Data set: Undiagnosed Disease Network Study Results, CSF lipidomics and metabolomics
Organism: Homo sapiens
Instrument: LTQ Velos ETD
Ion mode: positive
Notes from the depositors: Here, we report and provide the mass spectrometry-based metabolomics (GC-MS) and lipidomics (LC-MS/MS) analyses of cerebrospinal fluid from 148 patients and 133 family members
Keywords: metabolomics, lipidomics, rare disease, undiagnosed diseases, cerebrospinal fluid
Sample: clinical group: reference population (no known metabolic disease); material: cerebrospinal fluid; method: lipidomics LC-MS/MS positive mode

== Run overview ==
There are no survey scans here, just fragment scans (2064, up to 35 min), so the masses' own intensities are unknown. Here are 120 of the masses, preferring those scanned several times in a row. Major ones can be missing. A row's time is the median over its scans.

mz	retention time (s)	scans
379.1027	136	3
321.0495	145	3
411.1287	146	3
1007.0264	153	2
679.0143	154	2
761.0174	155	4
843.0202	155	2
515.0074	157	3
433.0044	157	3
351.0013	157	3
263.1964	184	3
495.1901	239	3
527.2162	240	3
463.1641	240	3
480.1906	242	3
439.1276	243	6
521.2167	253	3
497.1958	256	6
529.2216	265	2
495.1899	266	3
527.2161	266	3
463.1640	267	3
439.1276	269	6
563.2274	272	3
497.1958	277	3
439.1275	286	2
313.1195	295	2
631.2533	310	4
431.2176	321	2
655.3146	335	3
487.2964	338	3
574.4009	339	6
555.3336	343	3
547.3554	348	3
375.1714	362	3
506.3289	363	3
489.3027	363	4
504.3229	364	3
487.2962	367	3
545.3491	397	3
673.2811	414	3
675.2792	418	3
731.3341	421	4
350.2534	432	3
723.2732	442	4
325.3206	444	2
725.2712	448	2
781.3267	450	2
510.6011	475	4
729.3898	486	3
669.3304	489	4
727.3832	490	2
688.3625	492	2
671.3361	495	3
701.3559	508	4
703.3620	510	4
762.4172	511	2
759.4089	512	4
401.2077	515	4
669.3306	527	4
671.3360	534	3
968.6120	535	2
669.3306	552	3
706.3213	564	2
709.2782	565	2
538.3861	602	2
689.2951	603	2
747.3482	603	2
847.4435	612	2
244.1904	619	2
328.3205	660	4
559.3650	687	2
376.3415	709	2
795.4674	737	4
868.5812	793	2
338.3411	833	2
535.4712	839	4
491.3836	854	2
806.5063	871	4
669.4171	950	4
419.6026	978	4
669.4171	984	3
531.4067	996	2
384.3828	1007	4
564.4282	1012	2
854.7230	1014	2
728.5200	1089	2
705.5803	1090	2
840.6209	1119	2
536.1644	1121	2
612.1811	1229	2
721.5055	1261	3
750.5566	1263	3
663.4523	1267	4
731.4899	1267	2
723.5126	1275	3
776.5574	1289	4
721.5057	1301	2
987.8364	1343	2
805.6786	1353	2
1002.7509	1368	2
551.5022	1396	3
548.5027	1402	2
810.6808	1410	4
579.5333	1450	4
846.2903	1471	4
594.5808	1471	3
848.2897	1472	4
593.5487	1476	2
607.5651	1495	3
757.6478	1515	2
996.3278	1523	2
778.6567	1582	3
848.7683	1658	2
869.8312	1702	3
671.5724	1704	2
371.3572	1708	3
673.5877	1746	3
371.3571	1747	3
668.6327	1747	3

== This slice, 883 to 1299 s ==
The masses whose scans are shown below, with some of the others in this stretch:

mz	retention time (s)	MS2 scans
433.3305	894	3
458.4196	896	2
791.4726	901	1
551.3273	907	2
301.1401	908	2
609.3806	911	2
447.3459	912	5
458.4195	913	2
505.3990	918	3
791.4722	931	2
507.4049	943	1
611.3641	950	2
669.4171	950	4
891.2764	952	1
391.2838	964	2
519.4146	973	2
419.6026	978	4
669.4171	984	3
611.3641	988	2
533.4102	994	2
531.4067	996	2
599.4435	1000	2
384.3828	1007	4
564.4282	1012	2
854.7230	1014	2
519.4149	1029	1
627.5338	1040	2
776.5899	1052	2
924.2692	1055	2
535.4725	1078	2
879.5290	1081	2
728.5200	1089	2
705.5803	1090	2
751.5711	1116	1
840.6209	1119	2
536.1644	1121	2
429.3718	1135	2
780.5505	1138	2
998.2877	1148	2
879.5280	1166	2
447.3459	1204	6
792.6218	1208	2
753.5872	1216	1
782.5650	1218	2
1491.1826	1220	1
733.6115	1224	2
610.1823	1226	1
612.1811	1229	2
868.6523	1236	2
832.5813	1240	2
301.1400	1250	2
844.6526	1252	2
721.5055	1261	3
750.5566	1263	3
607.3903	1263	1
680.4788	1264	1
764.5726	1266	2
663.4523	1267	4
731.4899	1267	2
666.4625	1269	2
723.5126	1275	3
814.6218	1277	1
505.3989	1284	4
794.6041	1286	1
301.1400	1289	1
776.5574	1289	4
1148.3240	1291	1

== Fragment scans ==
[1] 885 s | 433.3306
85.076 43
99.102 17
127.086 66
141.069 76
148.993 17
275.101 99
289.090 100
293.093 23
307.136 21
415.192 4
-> Best ion formula, uncertain: C27H45O4+. This scan alone may not settle the call. Some main peaks are unassigned, so the spectrum may be mixed.

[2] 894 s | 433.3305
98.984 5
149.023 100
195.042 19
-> Best ion formula, uncertain: C27H45O4+. (p = 0.63). Class: Benzene and substituted derivatives.
Peaks:
- 149.023 = C8H5O3+

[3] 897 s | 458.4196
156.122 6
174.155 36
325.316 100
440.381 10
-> Best ion formula, uncertain: C27H56NO4+. This scan alone may not settle the call.

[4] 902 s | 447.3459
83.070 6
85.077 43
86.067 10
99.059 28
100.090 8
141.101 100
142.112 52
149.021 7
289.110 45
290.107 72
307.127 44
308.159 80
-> Composition C28H47O4+; not identified further. This scan alone may not settle the call. Some main peaks are unassigned, so the spectrum may be mixed.

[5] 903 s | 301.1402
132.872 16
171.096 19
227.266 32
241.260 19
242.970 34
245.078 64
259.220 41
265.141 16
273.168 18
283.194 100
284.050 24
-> Best ion formula, uncertain: C16H22NaO4+.

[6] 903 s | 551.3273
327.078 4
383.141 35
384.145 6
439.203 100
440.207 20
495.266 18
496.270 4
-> Ion C34H48O4P+, likely [M+H]+ of C34H47O4P; structure open. (p = 0.96). Class: Organic phosphoric acids and derivatives.
Peaks:
- 327.078 = C18H16O4P+
- 383.141 = C22H24O4P+
- 439.203 = C26H32O4P+
- 495.266 = C30H40O4P+
Candidates for C34H47O4P [M+H]+, with the chance of each:
- bis(2,4-ditert-butylphenyl) phenyl phosphate, CC(C)(C)c1ccc(OP(=O)(Oc2ccccc2)Oc2ccc(C(C)(C)C)cc2C(C)(C)C)c(C(C)(C)C)c1: 21%
- CC(C)(C)c1ccc(OP(=O)(Oc2ccc(C(C)(C)C)cc2)Oc2ccc(C(C)(C)C)cc2C(C)(C)C)cc1 (in silico): 3%
- something else: 76%

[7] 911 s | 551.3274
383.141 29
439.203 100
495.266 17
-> Tentatively bis(2,4-ditert-butylphenyl) phenyl phosphate, CC(C)(C)c1ccc(OP(=O)(Oc2ccccc2)Oc2ccc(C(C)(C)C)cc2C(C)(C)C)c(C(C)(C)C)c1 (C34H47O4P, [M+H]+). (p = 0.55). Class: Organic phosphoric acids and derivatives.
Peaks:
- 383.141 = C22H24O4P+
- 439.203 = C26H32O4P+
- 495.266 = C30H40O4P+
Candidates for C34H47O4P [M+H]+, with the chance of each:
- bis(2,4-ditert-butylphenyl) phenyl phosphate, CC(C)(C)c1ccc(OP(=O)(Oc2ccccc2)Oc2ccc(C(C)(C)C)cc2C(C)(C)C)c(C(C)(C)C)c1: 55%
- something else: 45%

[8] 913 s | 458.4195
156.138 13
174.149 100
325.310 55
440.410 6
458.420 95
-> Ion C27H56NO4+, likely [M+H]+ of C27H55NO4; structure open. (p = 0.94). Class: Fatty Acyls.
Peaks:
- 156.138 = C9H18NO+
- 174.149 = C9H20NO2+
- 325.310 = C21H41O2+
- 440.410 = C27H54NO3+
- 458.420 = C27H56NO4+ precursor
Candidates for C27H55NO4 [M+H]+, with the chance of each:
- CCCCCCCCCCCCCCCCCC(=O)OC(C)CN(CC(C)O)CC(C)O (in silico): 10%
- something else: 90%

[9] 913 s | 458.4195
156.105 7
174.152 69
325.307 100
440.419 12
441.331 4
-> Best ion formula, uncertain: C27H56NO4+. This scan alone may not settle the call.

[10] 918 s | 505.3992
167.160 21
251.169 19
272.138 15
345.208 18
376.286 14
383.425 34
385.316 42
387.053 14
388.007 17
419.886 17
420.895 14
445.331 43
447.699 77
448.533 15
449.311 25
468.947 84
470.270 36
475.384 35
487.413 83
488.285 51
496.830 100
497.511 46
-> Best ion formula, uncertain: C30H53N2O4+. This scan alone may not settle the call. Some main peaks are unassigned, so the spectrum may be mixed.

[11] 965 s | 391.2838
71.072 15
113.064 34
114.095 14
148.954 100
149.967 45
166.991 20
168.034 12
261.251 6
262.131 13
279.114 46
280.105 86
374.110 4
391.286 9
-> Best ion formula, uncertain: C24H39O4+. This scan alone may not settle the call. Some main peaks are unassigned, so the spectrum may be mixed.

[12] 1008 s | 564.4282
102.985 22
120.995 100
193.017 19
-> Composition C30H62NO6S+; not identified further. (p = 0.92).
Peaks:
- 102.985 = C3H3O2S+
- 120.995 = C3H5O3S+
- 193.017 = C6H9O5S+

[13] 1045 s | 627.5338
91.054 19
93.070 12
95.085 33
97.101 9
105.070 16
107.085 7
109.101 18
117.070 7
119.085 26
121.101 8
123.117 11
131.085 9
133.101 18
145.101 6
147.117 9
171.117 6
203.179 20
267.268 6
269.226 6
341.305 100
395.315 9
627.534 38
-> Composition C41H71O4+; not identified further. (p = 0.96).
Peaks:
- 91.054 = C7H7+
- 93.070 = C7H9+
- 95.085 = C7H11+
- 97.101 = C7H13+
- 105.070 = C8H9+
- 107.085 = C8H11+
- 109.101 = C8H13+
- 117.070 = C9H9+
- 119.085 = C9H11+
- 121.101 = C9H13+
- 123.117 = C9H15+
- 131.085 = C10H11+
- 133.101 = C10H13+
- 145.101 = C11H13+
- 147.117 = C11H15+
- 171.117 = C13H15+
- 203.179 = C15H23+
- 267.268 = C18H35O+
- 269.226 = C20H29+
- 341.305 = C21H41O3+
- 395.315 = C24H43O4+
- 627.534 = C41H71O4+ precursor

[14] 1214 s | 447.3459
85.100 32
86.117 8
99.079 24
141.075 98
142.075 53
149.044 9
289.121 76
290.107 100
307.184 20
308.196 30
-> Best ion formula, uncertain: C28H47O4+. Some main peaks are unassigned, so the spectrum may be mixed.

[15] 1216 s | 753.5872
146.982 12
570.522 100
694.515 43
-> [M+Na]+ of SM 36:1;O2, C41H83N2O6P. (p = 0.98).
Peaks:
- 146.982 = C2H5NaO4P+
- 694.515 = C38H74NNaO6P+

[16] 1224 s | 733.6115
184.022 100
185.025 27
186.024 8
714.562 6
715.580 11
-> Best ion formula, uncertain: C42H86O7P+. This scan alone may not settle the call. Some main peaks are unassigned, so the spectrum may be mixed.

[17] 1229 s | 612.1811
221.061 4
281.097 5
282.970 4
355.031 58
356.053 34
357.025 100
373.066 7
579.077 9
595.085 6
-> Likely siloxane background ion. This scan alone may not settle the call. (p = 0.93)

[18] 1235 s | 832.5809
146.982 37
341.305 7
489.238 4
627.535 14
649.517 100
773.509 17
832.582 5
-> A weak lead: PC 38:4, C46H84NO8P, [M+Na]+. (p = 0.50).
Peaks:
- 146.982 = C2H5NaO4P+
- 341.305 = C21H41O3+
- 489.238 = C25H39NaO6P+
- 627.535 = C41H71O4+
- 773.509 = C43H75NaO8P+
- 832.582 = C46H84NNaO8P+ precursor

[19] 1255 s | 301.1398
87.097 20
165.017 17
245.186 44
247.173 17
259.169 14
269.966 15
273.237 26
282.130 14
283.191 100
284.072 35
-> Best ion formula, uncertain: C16H22NaO4+. This scan alone may not settle the call.

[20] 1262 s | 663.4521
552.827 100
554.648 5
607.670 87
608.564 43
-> Composition C42H64O4P+; not identified further. This scan alone may not settle the call. Some main peaks are unassigned, so the spectrum may be mixed.

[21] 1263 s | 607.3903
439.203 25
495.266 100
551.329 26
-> Ion C38H56O4P+, likely [M+H]+ of C38H55O4P; structure open. (p = 0.88). Class: Organic phosphoric acids and derivatives.
Peaks:
- 439.203 = C26H32O4P+
- 495.266 = C30H40O4P+
- 551.329 = C34H48O4P+
Candidates for C38H55O4P [M+H]+, with the chance of each:
- CC(C)(C)c1ccc(OP(=O)(Oc2ccc(C(C)(C)C)cc2C(C)(C)C)Oc2ccc(C(C)(C)C)cc2C(C)(C)C)cc1 (in silico): 16%
- (2-tert-butylphenyl) bis(2,4-ditert-butylphenyl) phosphate, CC(C)(C)c1ccc(OP(=O)(Oc2ccccc2C(C)(C)C)Oc2ccc(C(C)(C)C)cc2C(C)(C)C)c(C(C)(C)C)c1: 4%
- something else: 80%

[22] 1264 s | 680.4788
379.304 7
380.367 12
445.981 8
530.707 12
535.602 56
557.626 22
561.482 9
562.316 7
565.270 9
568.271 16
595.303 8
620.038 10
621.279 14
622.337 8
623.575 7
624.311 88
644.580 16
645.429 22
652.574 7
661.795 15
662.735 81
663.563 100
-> Best ion formula, uncertain: C42H67NO4P+. This ion alone may not settle the call. Some main peaks are unassigned, so the spectrum may be mixed.

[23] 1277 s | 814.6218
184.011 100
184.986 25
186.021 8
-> Best ion formula, uncertain: C46H87NO8P+. The selected precursor is its M+2 isotope peak.

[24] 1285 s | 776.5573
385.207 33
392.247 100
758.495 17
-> Composition C45H79NO7P+; not identified further. (p = 0.98). Class: Glycerophospholipids. This scan alone may not settle the call.
Peaks:
- 392.247 = C23H37O3P+•

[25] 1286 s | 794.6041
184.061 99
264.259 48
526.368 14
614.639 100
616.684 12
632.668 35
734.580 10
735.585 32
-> Best ion formula, uncertain: C46H85NO7P+. This scan alone may not settle the call.

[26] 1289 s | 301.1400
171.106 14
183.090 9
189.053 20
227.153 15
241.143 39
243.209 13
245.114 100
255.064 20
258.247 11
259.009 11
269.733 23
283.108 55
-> Best ion formula, uncertain: C16H22NaO4+.

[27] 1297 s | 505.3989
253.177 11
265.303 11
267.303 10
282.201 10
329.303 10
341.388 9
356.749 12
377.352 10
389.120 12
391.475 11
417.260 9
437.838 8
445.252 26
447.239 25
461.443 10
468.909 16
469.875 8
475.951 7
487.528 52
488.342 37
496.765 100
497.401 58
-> Best ion formula, uncertain: C30H53N2O4+. This scan alone may not settle the call. Some main peaks are unassigned, so the spectrum may be mixed.

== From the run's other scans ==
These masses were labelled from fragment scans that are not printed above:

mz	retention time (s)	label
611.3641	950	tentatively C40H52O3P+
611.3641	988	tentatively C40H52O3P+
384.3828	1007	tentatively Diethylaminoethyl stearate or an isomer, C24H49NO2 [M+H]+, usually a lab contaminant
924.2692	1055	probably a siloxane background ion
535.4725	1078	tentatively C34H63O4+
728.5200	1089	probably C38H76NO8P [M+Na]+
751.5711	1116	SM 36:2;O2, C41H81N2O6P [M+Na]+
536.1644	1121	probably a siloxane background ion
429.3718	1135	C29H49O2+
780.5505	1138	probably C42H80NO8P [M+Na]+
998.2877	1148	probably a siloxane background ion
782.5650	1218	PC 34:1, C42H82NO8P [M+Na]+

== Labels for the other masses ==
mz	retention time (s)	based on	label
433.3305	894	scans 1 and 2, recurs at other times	tentatively C27H45O4+ (the spectrum may be mixed) (perhaps background, or a peak's tail)
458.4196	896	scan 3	tentatively C27H56NO4+
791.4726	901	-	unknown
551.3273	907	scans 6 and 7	tentatively bis(2,4-ditert-butylphenyl) phenyl phosphate, C34H47O4P [M+H]+, usually a lab contaminant
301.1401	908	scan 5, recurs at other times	tentatively C16H22NaO4+ (perhaps background, or a peak's tail)
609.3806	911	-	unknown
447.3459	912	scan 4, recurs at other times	probably C28H47O4+ (the spectrum may be mixed) (perhaps background, or a peak's tail)
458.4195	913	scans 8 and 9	probably C27H55NO4 [M+H]+
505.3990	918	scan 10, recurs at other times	tentatively C30H53N2O4+ (the spectrum may be mixed) (perhaps background, or a peak's tail)
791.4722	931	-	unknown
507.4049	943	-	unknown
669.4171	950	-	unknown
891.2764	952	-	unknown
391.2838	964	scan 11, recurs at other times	tentatively C24H39O4+ (the spectrum may be mixed) (perhaps background, or a peak's tail)
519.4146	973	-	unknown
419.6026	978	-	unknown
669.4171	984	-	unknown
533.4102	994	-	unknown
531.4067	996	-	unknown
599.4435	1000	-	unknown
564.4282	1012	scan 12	C30H62NO6S+
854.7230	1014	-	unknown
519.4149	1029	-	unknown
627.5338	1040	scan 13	C41H71O4+
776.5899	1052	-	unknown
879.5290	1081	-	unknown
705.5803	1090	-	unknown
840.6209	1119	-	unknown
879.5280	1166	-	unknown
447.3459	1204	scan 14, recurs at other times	tentatively C28H47O4+ (the spectrum may be mixed) (perhaps background, or a peak's tail)
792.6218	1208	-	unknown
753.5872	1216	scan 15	SM 36:1;O2, C41H83N2O6P [M+Na]+
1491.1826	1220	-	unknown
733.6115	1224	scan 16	tentatively C42H86O7P+ (the spectrum may be mixed)
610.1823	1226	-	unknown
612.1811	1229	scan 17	probably a siloxane background ion
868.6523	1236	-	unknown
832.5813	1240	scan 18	tentatively PC 38:4, C46H84NO8P [M+Na]+
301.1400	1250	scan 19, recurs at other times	tentatively C16H22NaO4+ (perhaps background, or a peak's tail)
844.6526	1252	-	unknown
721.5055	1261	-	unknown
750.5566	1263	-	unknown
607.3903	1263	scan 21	probably C38H55O4P [M+H]+
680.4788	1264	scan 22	tentatively C42H67NO4P+ (the spectrum may be mixed)
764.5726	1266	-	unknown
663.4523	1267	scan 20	probably C42H64O4P+ (the spectrum may be mixed)
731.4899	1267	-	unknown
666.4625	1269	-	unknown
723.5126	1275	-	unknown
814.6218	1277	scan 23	perhaps an isotope peak of C46H87NO8P+
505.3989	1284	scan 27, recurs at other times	tentatively C30H53N2O4+ (the spectrum may be mixed) (perhaps background, or a peak's tail)
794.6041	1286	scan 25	tentatively C46H85NO7P+
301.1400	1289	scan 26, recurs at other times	tentatively C16H22NaO4+ (perhaps background, or a peak's tail)
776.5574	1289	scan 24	probably C45H79NO7P+
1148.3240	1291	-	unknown